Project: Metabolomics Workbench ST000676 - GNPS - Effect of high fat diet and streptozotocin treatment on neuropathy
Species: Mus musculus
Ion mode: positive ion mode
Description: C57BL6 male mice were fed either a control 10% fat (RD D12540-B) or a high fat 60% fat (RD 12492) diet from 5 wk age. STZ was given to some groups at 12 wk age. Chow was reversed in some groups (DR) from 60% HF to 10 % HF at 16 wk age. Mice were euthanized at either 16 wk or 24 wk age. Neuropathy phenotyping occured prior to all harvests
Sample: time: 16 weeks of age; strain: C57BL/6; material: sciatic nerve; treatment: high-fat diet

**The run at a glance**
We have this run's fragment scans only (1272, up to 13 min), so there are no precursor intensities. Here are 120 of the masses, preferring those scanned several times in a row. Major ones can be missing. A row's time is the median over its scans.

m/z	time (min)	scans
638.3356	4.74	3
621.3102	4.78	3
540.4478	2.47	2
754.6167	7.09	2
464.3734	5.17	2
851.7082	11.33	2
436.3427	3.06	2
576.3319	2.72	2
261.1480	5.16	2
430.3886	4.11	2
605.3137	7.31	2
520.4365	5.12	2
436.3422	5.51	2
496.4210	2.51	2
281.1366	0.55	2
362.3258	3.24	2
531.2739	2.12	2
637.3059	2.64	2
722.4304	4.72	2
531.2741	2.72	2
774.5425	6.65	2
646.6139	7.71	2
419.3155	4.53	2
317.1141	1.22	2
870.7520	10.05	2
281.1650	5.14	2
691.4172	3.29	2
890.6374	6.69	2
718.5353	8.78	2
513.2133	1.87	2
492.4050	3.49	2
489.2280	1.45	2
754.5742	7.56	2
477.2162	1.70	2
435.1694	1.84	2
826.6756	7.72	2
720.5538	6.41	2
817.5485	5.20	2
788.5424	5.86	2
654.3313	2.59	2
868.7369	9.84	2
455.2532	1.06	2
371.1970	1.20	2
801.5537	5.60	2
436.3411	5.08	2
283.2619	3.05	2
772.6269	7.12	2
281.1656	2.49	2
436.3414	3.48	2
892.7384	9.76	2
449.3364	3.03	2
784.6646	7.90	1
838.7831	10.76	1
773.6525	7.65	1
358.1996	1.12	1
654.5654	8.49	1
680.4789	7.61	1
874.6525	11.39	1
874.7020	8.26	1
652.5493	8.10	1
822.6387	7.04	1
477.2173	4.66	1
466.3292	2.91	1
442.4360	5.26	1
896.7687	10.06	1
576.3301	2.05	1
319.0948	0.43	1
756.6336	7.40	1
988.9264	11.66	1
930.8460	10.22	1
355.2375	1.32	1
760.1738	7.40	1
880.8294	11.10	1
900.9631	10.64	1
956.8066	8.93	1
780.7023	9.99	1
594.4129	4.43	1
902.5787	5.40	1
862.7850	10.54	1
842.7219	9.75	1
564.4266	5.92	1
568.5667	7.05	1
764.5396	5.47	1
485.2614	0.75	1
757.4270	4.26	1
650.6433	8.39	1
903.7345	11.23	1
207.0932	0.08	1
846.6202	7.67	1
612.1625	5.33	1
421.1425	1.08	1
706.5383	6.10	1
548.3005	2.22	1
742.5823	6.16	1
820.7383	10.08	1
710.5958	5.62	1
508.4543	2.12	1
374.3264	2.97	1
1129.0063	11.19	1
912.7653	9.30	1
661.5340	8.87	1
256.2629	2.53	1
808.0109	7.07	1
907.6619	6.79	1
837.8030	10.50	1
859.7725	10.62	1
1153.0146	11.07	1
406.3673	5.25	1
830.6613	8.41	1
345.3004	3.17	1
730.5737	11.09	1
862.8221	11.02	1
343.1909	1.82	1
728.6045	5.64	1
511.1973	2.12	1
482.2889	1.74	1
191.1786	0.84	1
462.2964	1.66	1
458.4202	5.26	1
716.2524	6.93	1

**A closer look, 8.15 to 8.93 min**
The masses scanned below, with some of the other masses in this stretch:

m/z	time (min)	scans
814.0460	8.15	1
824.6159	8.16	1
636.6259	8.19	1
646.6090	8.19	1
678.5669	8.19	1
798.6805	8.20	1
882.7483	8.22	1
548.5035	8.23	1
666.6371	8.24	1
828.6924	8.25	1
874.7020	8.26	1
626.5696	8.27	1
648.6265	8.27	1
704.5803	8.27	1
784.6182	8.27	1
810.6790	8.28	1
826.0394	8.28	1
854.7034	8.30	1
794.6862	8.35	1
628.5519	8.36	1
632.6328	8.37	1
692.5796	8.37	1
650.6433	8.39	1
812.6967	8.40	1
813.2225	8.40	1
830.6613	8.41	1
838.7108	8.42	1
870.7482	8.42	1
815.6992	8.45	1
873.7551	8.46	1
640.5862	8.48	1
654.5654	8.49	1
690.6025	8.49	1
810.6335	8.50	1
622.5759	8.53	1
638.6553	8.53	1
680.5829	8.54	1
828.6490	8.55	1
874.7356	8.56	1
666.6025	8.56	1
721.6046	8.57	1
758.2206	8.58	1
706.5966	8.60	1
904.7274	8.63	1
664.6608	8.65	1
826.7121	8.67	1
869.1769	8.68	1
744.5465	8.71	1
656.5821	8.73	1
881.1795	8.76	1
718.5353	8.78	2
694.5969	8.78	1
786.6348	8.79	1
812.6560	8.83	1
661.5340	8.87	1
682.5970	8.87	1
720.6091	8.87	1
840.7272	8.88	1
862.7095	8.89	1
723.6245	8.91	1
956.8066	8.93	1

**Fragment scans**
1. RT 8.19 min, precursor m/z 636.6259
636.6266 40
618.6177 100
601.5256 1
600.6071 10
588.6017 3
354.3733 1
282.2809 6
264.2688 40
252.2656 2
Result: The fragments point to ceramide: Cer 18:1;O2/23:0, C41H81NO3, [M+H]+.
Assigned peaks: m/z 636.6266 C41H82NO3+ (precursor) | m/z 618.6177 C41H80NO2+ (H2O lost) | m/z 600.6071 C41H78NO+ (2 H2O lost) | m/z 264.2688 C18H34N+

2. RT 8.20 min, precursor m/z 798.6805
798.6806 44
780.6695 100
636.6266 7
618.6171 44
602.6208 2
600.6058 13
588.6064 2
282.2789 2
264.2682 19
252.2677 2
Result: Ion C47H92NO8+, likely [M+H]+ of C47H91NO8; structure open. (p = 1.00). Class: Sphingolipids.
Assigned peaks: m/z 798.6806 C47H92NO8+ (precursor) | m/z 780.6695 C47H90NO7+ (H2O lost) | m/z 636.6266 C41H82NO3+ (C6H10O5 lost) | m/z 618.6171 C41H80NO2+ (C6H12O6 lost) | m/z 600.6058 C41H78NO+ (C6H14O7 lost) | m/z 264.2682 C18H34N+

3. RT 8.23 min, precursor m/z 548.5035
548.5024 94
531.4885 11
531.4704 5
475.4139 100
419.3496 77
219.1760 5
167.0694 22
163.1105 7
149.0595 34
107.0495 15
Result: Likely Irganox 1076, CCCCCCCCCCCCCCCCCCOC(=O)CCc1cc(C(C)(C)C)c(O)c(C(C)(C)C)c1 or a close isomer (C35H62O3, [M+NH4]+). (p = 0.77). Class: Fatty Acyls.
Assigned peaks: m/z 548.5024 C35H66NO3+ (precursor) | m/z 475.4139 C31H55O3+ (C4H11N lost) | m/z 419.3496 C27H47O3+ (C8H19N lost) | m/z 167.0694 C9H11O3+ | m/z 163.1105 C11H15O+ | m/z 149.0595 C9H9O2+ | m/z 107.0495 C7H7O+

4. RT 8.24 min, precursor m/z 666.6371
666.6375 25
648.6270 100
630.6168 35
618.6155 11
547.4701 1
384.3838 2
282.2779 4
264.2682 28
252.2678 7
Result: Lipid Cer 42:1;O3 (C42H83NO4, [M+H]+); chains and positions are not fixed. (p = 0.99).
Assigned peaks: m/z 666.6375 C42H84NO4+ (precursor) | m/z 648.6270 C42H82NO3+ (H2O lost) | m/z 630.6168 C42H80NO2+ (2 H2O lost) | m/z 618.6155 C41H80NO2+ (CH4O2 lost) | m/z 264.2682 C18H34N+ | m/z 252.2678 C17H34N+

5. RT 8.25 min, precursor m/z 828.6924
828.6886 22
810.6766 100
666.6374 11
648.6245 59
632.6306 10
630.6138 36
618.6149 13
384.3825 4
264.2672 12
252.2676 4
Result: Ion C48H94NO9+, likely [M+H]+ of C48H93NO9; structure open. (p = 1.00). Class: Sphingolipids.
Assigned peaks: m/z 828.6886 C48H94NO9+ (precursor) | m/z 810.6766 C48H92NO8+ (H2O lost) | m/z 666.6374 C42H84NO4+ (C6H10O5 lost) | m/z 648.6245 C42H82NO3+ (C6H12O6 lost) | m/z 632.6306 C42H82NO2+ (C6H12O7 lost) | m/z 630.6138 C42H80NO2+ (C6H14O7 lost) | m/z 618.6149 C41H80NO2+ | m/z 384.3825 C24H50NO2+ | m/z 264.2672 C18H34N+ | m/z 252.2676 C17H34N+

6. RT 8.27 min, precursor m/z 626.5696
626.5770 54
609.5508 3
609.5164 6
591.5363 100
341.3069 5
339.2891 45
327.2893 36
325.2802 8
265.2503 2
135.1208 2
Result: DG 17:0_18:1, C38H72O5, [M+NH4]+; diacylglycerol by its class-specific fragments.
Assigned peaks: m/z 626.5770 C38H76NO5+ (precursor) | m/z 591.5363 C38H71O4+ (H2O + NH3 lost) | m/z 339.2891 C21H39O3+ | m/z 327.2893 C20H39O3+

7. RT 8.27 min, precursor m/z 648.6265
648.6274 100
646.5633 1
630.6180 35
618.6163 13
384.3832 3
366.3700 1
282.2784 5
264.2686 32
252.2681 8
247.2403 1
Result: Appears at about the same time as scan 4, and together they fit one molecule, C42H83NO4, as [M+H]+ there and [M+H-H2O]+ here. From this scan alone: Lipid: Cer 18:1;O2/24:1 (C42H81NO3, [M+H]+).
Assigned peaks: m/z 648.6274 C42H82NO3+ (precursor) | m/z 630.6180 C42H80NO2+ (H2O lost) | m/z 618.6163 C41H80NO2+ (CH2O lost) | m/z 384.3832 C24H50NO2+ | m/z 282.2784 C18H36NO+ | m/z 264.2686 C18H34N+ | m/z 252.2681 C17H34N+

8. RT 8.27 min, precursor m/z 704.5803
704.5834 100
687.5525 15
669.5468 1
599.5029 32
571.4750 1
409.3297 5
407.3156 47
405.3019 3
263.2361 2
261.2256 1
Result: Ion C43H78NO6+, likely [M+NH4]+ of C43H74O6; structure open. (p = 0.98). Class: Glycerolipids.
Assigned peaks: m/z 704.5834 C43H78NO6+ (precursor) | m/z 687.5525 C43H75O6+ (NH3 lost) | m/z 599.5029 C39H67O4+ (C4H11NO2 lost) | m/z 409.3297 C25H45O4+ | m/z 407.3156 C25H43O4+ | m/z 263.2361 C18H31O+

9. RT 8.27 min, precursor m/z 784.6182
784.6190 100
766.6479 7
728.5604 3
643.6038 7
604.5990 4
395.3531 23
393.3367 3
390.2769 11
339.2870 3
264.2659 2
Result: Ion formula C45H87NO7P+; adduct and structure open. (p = 0.99). Class: Glycerophospholipids.
Assigned peaks: m/z 784.6190 C45H87NO7P+ (precursor) | m/z 728.5604 C41H79NO7P+ (C4H8 lost) | m/z 643.6038 C43H79O3+ (C2H8NO4P lost) | m/z 604.5990 C40H78NO2+ (C5H9O5P lost) | m/z 395.3531 C25H47O3+ | m/z 393.3367 C25H45O3+ | m/z 339.2870 C21H39O3+

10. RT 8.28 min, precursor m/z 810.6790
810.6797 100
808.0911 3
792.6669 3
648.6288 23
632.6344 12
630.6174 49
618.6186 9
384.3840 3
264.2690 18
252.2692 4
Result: Elutes with scan 5, and the two masses fit one molecule, C48H93NO9, as [M+H]+ there and [M+H-H2O]+ here. From this scan alone: Level 3: HexCer 18:1;O2/24:1 | C48H91NO8 | [M+H]+.
Assigned peaks: m/z 810.6797 C48H92NO8+ (precursor) | m/z 792.6669 C48H90NO7+ (H2O lost) | m/z 648.6288 C42H82NO3+ (C6H10O5 lost) | m/z 632.6344 C42H82NO2+ (C6H10O6 lost) | m/z 630.6174 C42H80NO2+ (C6H12O6 lost) | m/z 618.6186 C41H80NO2+ (C7H12O6 lost) | m/z 384.3840 C24H50NO2+ | m/z 264.2690 C18H34N+ | m/z 252.2692 C17H34N+

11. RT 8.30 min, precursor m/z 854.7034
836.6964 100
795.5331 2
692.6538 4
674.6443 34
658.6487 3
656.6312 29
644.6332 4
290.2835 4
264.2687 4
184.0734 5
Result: A weak lead: HexCer 44:2;O3, C50H95NO9, [M+H]+. (p = 0.51).
Assigned peaks: m/z 836.6964 C50H94NO8+ (H2O lost) | m/z 692.6538 C44H86NO4+ (C6H10O5 lost) | m/z 674.6443 C44H84NO3+ (C6H12O6 lost) | m/z 656.6312 C44H82NO2+ (C6H14O7 lost) | m/z 644.6332 C43H82NO2+ | m/z 290.2835 C20H36N+

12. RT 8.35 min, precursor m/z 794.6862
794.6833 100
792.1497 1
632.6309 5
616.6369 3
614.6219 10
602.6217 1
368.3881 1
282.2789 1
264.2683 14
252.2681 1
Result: Ion C48H92NO7+, likely [M+H-H2O]+ of C48H93NO8; structure open. (p = 0.99). Class: Sphingolipids.
Assigned peaks: m/z 794.6833 C48H92NO7+ (precursor) | m/z 632.6309 C42H82NO2+ (C6H10O5 lost) | m/z 616.6369 C42H82NO+ (C6H10O6 lost) | m/z 614.6219 C42H80NO+ (C6H12O6 lost) | m/z 602.6217 C41H80NO+ (C7H12O6 lost) | m/z 368.3881 C24H50NO+ | m/z 282.2789 C18H36NO+ | m/z 264.2683 C18H34N+ | m/z 252.2681 C17H34N+

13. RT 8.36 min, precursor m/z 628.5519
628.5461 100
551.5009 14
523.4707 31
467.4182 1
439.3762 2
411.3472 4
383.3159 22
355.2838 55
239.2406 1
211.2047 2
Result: Ion C37H74NO6+, likely [M+NH4]+ of C37H70O6; structure open. (p = 1.00).
Assigned peaks: m/z 628.5461 C37H74NO6+ (precursor) | m/z 551.5009 C35H67O4+ (C2H7NO2 lost) | m/z 523.4707 C33H63O4+ (C4H11NO2 lost) | m/z 411.3472 C25H47O4+ | m/z 383.3159 C23H43O4+ | m/z 355.2838 C21H39O4+ | m/z 211.2047 C14H27O+

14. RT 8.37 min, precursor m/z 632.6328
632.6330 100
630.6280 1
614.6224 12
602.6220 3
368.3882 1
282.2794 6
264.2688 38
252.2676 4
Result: Ion formula C42H82NO2+; adduct and structure open. (p = 1.00). Class: Sphingolipids.
Assigned peaks: m/z 614.6224 C42H80NO+ (H2O lost) | m/z 602.6220 C41H80NO+ (CH2O lost) | m/z 282.2794 C18H36NO+ | m/z 264.2688 C18H34N+ | m/z 252.2676 C17H34N+

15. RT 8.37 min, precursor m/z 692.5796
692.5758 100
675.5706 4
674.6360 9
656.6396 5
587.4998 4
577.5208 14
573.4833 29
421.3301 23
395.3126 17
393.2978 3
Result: Ion formula C42H78NO6+; adduct and structure open. (p = 0.96). Class: Glycerolipids.
Assigned peaks: m/z 692.5758 C42H78NO6+ (precursor) | m/z 587.4998 C38H67O4+ (C4H11NO2 lost) | m/z 573.4833 C37H65O4+ (C5H13NO2 lost) | m/z 421.3301 C26H45O4+ | m/z 395.3126 C24H43O4+ | m/z 393.2978 C24H41O4+

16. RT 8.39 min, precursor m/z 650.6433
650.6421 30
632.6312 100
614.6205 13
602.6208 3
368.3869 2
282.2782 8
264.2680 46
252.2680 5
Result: [M+H]+ of Cer 18:1;O2/24:0, C42H83NO3 (rule-based lipid annotation).
Assigned peaks: m/z 650.6421 C42H84NO3+ (precursor) | m/z 632.6312 C42H82NO2+ (H2O lost) | m/z 614.6205 C42H80NO+ (2 H2O lost) | m/z 282.2782 C18H36NO+ | m/z 264.2680 C18H34N+ | m/z 252.2680 C17H34N+

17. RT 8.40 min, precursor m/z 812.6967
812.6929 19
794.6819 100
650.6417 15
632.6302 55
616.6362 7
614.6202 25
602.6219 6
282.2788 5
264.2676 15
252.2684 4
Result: Comes out with scan 12, and the two masses fit one molecule, C48H93NO8, as [M+H-H2O]+ there and [M+H]+ here. The ion is then C48H94NO8+.
Assigned peaks: m/z 812.6929 C48H94NO8+ (precursor) | m/z 794.6819 C48H92NO7+ (H2O lost) | m/z 650.6417 C42H84NO3+ (C6H10O5 lost) | m/z 632.6302 C42H82NO2+ (C6H12O6 lost) | m/z 616.6362 C42H82NO+ (C6H12O7 lost) | m/z 614.6202 C42H80NO+ (C6H14O7 lost) | m/z 602.6219 C41H80NO+ | m/z 282.2788 C18H36NO+ | m/z 264.2676 C18H34N+

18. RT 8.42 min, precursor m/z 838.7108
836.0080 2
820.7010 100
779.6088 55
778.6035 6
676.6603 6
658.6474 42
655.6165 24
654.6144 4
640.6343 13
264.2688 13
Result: Ion C50H96NO8+, likely [M+H]+ of C50H95NO8; structure open. (p = 0.97). Class: Sphingolipids.
Assigned peaks: m/z 820.7010 C50H94NO7+ (H2O lost) | m/z 676.6603 C44H86NO3+ (C6H10O5 lost) | m/z 658.6474 C44H84NO2+ (C6H12O6 lost) | m/z 264.2688 C18H34N+

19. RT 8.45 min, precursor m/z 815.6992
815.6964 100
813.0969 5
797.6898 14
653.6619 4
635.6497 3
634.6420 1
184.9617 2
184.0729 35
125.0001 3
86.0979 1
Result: Lipid: SM 42:1;O2 (C47H95N2O6P, [M+H]+).
Assigned peaks: m/z 815.6964 C47H96N2O6P+ (precursor) | m/z 797.6898 C47H94N2O5P+ (H2O lost) | m/z 653.6619 C46H85O+ | m/z 635.6497 C46H83+ | m/z 184.0729 C5H15NO4P+ | m/z 125.0001 C2H6O4P+

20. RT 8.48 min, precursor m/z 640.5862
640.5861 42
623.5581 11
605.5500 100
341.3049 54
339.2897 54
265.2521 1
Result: [M+NH4]+ of DG 18:0_18:1, C39H74O5 (rule-based lipid annotation).
Assigned peaks: m/z 640.5861 C39H78NO5+ (precursor) | m/z 623.5581 C39H75O5+ (NH3 lost) | m/z 605.5500 C39H73O4+ (H2O + NH3 lost) | m/z 341.3049 C21H41O3+ | m/z 339.2897 C21H39O3+

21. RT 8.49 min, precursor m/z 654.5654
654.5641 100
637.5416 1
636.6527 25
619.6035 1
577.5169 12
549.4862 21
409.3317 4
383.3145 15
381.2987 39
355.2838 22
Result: Ion C39H76NO6+, likely [M+NH4]+ of C39H72O6; structure open. (p = 0.97).
Assigned peaks: m/z 654.5641 C39H76NO6+ (precursor) | m/z 577.5169 C37H69O4+ (C2H7NO2 lost) | m/z 549.4862 C35H65O4+ (C4H11NO2 lost) | m/z 409.3317 C25H45O4+ | m/z 383.3145 C23H43O4+ | m/z 381.2987 C23H41O4+ | m/z 355.2838 C21H39O4+

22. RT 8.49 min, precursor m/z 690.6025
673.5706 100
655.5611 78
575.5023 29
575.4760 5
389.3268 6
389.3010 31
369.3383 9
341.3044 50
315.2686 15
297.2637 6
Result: Level 3: DG 18:0_22:4 | C43H76O5 | [M+NH4]+.
Assigned peaks: m/z 655.5611 C43H75O4+ (H2O + NH3 lost) | m/z 575.5023 C37H67O4+ (C6H13NO lost) | m/z 389.3268 C22H45O5+ | m/z 341.3044 C21H41O3+ | m/z 315.2686 C22H35O+

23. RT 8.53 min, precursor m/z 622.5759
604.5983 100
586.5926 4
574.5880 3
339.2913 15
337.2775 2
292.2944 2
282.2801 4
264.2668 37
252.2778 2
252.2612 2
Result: Ion formula C39H76NO4+; adduct and structure open. Much of the strong signal is not assigned to this ion.

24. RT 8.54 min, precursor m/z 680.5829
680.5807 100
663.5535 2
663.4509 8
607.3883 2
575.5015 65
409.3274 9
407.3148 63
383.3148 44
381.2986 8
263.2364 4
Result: Ion C41H78NO6+, likely [M+NH4]+ of C41H74O6; structure open. (p = 1.00). Class: Glycerolipids.
Assigned peaks: m/z 680.5807 C41H78NO6+ (precursor) | m/z 575.5015 C37H67O4+ (C4H11NO2 lost) | m/z 407.3148 C25H43O4+ | m/z 383.3148 C23H43O4+ | m/z 381.2986 C23H41O4+ | m/z 263.2364 C18H31O+

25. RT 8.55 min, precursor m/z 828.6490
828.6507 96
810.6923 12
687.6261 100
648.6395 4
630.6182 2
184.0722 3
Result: phosphatidylethanolamine; PE 42:2; C47H90NO8P; [M+H]+.
Assigned peaks: m/z 828.6507 C47H91NO8P+ (precursor) | m/z 687.6261 C45H83O4+ (C2H8NO4P lost)

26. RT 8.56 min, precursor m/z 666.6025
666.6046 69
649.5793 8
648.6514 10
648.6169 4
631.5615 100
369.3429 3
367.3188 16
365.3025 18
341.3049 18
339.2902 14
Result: Ion C41H80NO5+, likely [M+NH4]+ of C41H76O5; structure open. (p = 0.99). Class: Glycerolipids.
Assigned peaks: m/z 666.6046 C41H80NO5+ (precursor) | m/z 649.5793 C41H77O5+ (NH3 lost) | m/z 631.5615 C41H75O4+ (H2O + NH3 lost) | m/z 367.3188 C23H43O3+ | m/z 365.3025 C23H41O3+ | m/z 341.3049 C21H41O3+ | m/z 339.2902 C21H39O3+

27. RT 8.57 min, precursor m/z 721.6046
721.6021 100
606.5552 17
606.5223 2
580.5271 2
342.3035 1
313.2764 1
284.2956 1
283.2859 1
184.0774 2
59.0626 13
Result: Tentative composition C43H81N2O6+. Another ion of the same compound would help confirm this. (p = 0.58).
Assigned peaks: m/z 721.6021 C43H81N2O6+ (precursor) | m/z 606.5223 C41H68NO2+ | m/z 580.5271 C36H70NO4+ (C7H11NO2 lost) | m/z 284.2956 C18H38NO+

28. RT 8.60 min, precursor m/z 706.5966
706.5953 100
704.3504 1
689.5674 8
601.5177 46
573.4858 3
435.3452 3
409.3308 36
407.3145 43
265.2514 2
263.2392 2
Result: [M+NH4]+ of TG 40:3, C43H76O6 (rule-based lipid annotation).
Assigned peaks: m/z 706.5953 C43H80NO6+ (precursor) | m/z 689.5674 C43H77O6+ (NH3 lost) | m/z 601.5177 C39H69O4+ (C4H11NO2 lost) | m/z 573.4858 C37H65O4+ (C6H15NO2 lost) | m/z 435.3452 C27H47O4+ | m/z 409.3308 C25H45O4+ | m/z 407.3145 C25H43O4+

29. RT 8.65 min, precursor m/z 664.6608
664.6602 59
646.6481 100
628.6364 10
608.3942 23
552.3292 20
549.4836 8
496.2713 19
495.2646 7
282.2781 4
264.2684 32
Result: Level 3: Cer 18:1;O2/25:0 | C43H85NO3 | [M+H]+.
Assigned peaks: m/z 664.6602 C43H86NO3+ (precursor) | m/z 646.6481 C43H84NO2+ (H2O lost) | m/z 628.6364 C43H82NO+ (2 H2O lost) | m/z 282.2781 C18H36NO+ | m/z 264.2684 C18H34N+

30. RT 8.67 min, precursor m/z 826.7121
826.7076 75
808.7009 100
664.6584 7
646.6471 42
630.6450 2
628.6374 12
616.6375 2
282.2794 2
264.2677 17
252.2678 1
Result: Ion C49H96NO8+, likely [M+H]+ of C49H95NO8; structure open. (p = 0.99).
Assigned peaks: m/z 826.7076 C49H96NO8+ (precursor) | m/z 808.7009 C49H94NO7+ (H2O lost) | m/z 664.6584 C43H86NO3+ (C6H10O5 lost) | m/z 646.6471 C43H84NO2+ (C6H12O6 lost) | m/z 628.6374 C43H82NO+ (C6H14O7 lost) | m/z 264.2677 C18H34N+

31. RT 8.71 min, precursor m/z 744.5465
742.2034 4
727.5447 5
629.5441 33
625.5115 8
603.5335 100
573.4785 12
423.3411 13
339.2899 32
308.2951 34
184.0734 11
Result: Ion formula C41H79NO8P+; adduct and structure open. (p = 0.96). Class: Glycerophospholipids.
Assigned peaks: m/z 625.5115 C34H74O7P+ (C7H5NO lost) | m/z 603.5335 C39H71O4+ (C2H8NO4P lost) | m/z 339.2899 C21H39O3+ | m/z 308.2951 C20H38NO+ | m/z 184.0734 C5H15NO4P+

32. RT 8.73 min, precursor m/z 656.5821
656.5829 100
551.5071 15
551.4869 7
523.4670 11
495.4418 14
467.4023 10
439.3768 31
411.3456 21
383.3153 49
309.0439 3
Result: Ion formula C39H78NO6+; adduct and structure open. (p = 1.00). Class: Glycerolipids.
Assigned peaks: m/z 656.5829 C39H78NO6+ (precursor) | m/z 551.5071 C38H65NO+• | m/z 495.4418 C31H59O4+ (C8H19NO2 lost) | m/z 439.3768 C27H51O4+ | m/z 411.3456 C25H47O4+ | m/z 383.3153 C23H43O4+

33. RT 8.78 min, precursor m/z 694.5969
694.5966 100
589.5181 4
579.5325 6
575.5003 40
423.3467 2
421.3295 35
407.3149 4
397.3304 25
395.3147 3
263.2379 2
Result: Ion C42H80NO6+, likely [M+NH4]+ of C42H76O6; structure open. (p = 0.97). Class: Glycerolipids.
Assigned peaks: m/z 694.5966 C42H80NO6+ (precursor) | m/z 589.5181 C38H69O4+ (C4H11NO2 lost) | m/z 579.5325 C37H71O4+ (C5H9NO2 lost) | m/z 575.5003 C37H67O4+ (C5H13NO2 lost) | m/z 421.3295 C26H45O4+ | m/z 407.3149 C25H43O4+ | m/z 397.3304 C24H45O4+ | m/z 395.3147 C24H43O4+ | m/z 263.2379 C18H31O+

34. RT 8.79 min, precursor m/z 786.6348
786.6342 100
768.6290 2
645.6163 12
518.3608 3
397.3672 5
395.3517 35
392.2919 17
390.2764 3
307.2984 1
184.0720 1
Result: Ion C45H89NO7P+, likely [M+H]+ of C45H88NO7P; structure open. (p = 1.00). Class: Glycerophospholipids.
Assigned peaks: m/z 786.6342 C45H89NO7P+ (precursor) | m/z 768.6290 C45H87NO6P+ (H2O lost) | m/z 645.6163 C43H81O3+ (C2H8NO4P lost) | m/z 518.3608 C27H53NO6P+ | m/z 397.3672 C25H49O3+ | m/z 395.3517 C25H47O3+ | m/z 184.0720 C5H15NO4P+

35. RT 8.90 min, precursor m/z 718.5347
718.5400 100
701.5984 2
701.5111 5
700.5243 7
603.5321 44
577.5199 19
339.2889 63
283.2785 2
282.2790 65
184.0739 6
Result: Ion formula C39H77NO8P+; adduct and structure open. (p = 0.97). Class: Glycerophospholipids.
Assigned peaks: m/z 718.5400 C39H77NO8P+ (precursor) | m/z 701.5111 C39H74O8P+ (NH3 lost) | m/z 700.5243 C39H75NO7P+ (H2O lost) | m/z 577.5199 C37H69O4+ (C2H8NO4P lost) | m/z 339.2889 C21H39O3+ | m/z 282.2790 C18H36NO+ | m/z 184.0739 C5H15NO4P+

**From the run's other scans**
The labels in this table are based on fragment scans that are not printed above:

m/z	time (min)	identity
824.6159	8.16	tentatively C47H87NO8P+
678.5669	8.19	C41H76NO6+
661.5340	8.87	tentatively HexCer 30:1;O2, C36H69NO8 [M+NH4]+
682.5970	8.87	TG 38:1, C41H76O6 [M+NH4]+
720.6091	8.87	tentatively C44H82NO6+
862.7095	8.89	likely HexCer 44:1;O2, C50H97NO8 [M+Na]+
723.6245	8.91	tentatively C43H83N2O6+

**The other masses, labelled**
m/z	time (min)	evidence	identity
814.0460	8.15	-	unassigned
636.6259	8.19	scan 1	Cer 18:1;O2/23:0, C41H81NO3 [M+H]+
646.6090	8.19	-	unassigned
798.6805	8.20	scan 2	probably C47H91NO8 [M+H]+
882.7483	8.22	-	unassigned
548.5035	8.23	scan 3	likely Irganox 1076 or an isomer, C35H62O3 [M+NH4]+, usually a lab contaminant
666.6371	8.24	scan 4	Cer 42:1;O3, C42H83NO4 [M+H]+
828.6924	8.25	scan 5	probably C48H93NO9 [M+H]+
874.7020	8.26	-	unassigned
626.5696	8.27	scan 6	DG 17:0_18:1, C38H72O5 [M+NH4]+
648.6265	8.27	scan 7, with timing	Cer 18:1;O2/24:1, C42H81NO3 [M+H]+, though it may just be [M+H-H2O]+ of the molecule that gives 666.6371 (Cer 42:1;O3)
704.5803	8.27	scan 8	probably C43H74O6 [M+NH4]+
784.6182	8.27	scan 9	C45H87NO7P+
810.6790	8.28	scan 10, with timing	HexCer 18:1;O2/24:1, C48H91NO8 [M+H]+, though it may just be [M+H-H2O]+ of the molecule that gives 828.6924 (C48H93NO9)
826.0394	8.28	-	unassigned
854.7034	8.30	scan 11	tentatively HexCer 44:2;O3, C50H95NO9 [M+H]+
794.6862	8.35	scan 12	probably C48H93NO8 [M+H-H2O]+
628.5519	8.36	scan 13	probably C37H70O6 [M+NH4]+
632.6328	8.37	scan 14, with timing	probably [M+H-H2O]+ of the molecule that gives 650.6433 (Cer 18:1;O2/24:0)
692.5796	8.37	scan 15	C42H78NO6+
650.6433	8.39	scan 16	Cer 18:1;O2/24:0, C42H83NO3 [M+H]+
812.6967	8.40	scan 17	C48H94NO8+
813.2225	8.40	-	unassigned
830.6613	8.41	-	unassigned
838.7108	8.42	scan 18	probably C50H95NO8 [M+H]+
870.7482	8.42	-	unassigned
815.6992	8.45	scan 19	SM 42:1;O2, C47H95N2O6P [M+H]+
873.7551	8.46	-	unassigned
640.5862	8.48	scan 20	DG 18:0_18:1, C39H74O5 [M+NH4]+
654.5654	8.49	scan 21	probably C39H72O6 [M+NH4]+
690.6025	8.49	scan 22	DG 18:0_22:4, C43H76O5 [M+NH4]+
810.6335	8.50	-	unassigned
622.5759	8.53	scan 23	probably C39H76NO4+ (the spectrum may be mixed)
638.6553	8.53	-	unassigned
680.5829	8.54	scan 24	probably C41H74O6 [M+NH4]+
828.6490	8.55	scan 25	PE 42:2, C47H90NO8P [M+H]+
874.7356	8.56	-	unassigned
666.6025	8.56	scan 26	probably C41H76O5 [M+NH4]+
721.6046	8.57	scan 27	tentatively C43H81N2O6+
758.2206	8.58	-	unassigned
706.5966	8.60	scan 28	TG 40:3, C43H76O6 [M+NH4]+
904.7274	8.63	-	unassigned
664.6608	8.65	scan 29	Cer 18:1;O2/25:0, C43H85NO3 [M+H]+
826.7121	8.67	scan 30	probably C49H95NO8 [M+H]+
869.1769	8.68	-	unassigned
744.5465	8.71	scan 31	C41H79NO8P+
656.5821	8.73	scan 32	C39H78NO6+
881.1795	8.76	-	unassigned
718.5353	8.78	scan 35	C39H77NO8P+
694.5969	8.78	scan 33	probably C42H76O6 [M+NH4]+
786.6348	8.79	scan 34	probably C45H88NO7P [M+H]+
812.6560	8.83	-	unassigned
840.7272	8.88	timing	probably [M+H]+ of the molecule that gives 862.7095 (likely HexCer 44:1;O2)
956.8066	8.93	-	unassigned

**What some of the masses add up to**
- At 8.39 min, 2 masses probably come from one molecule, Cer 18:1;O2/24:0 (C42H83NO3): 650.6433 [M+H]+ and 632.6328 [M+H-H2O]+.
- At 8.89 min, 2 masses probably come from one molecule, likely HexCer 44:1;O2 (C50H97NO8): 862.7095 [M+Na]+ and 840.7272 [M+H]+.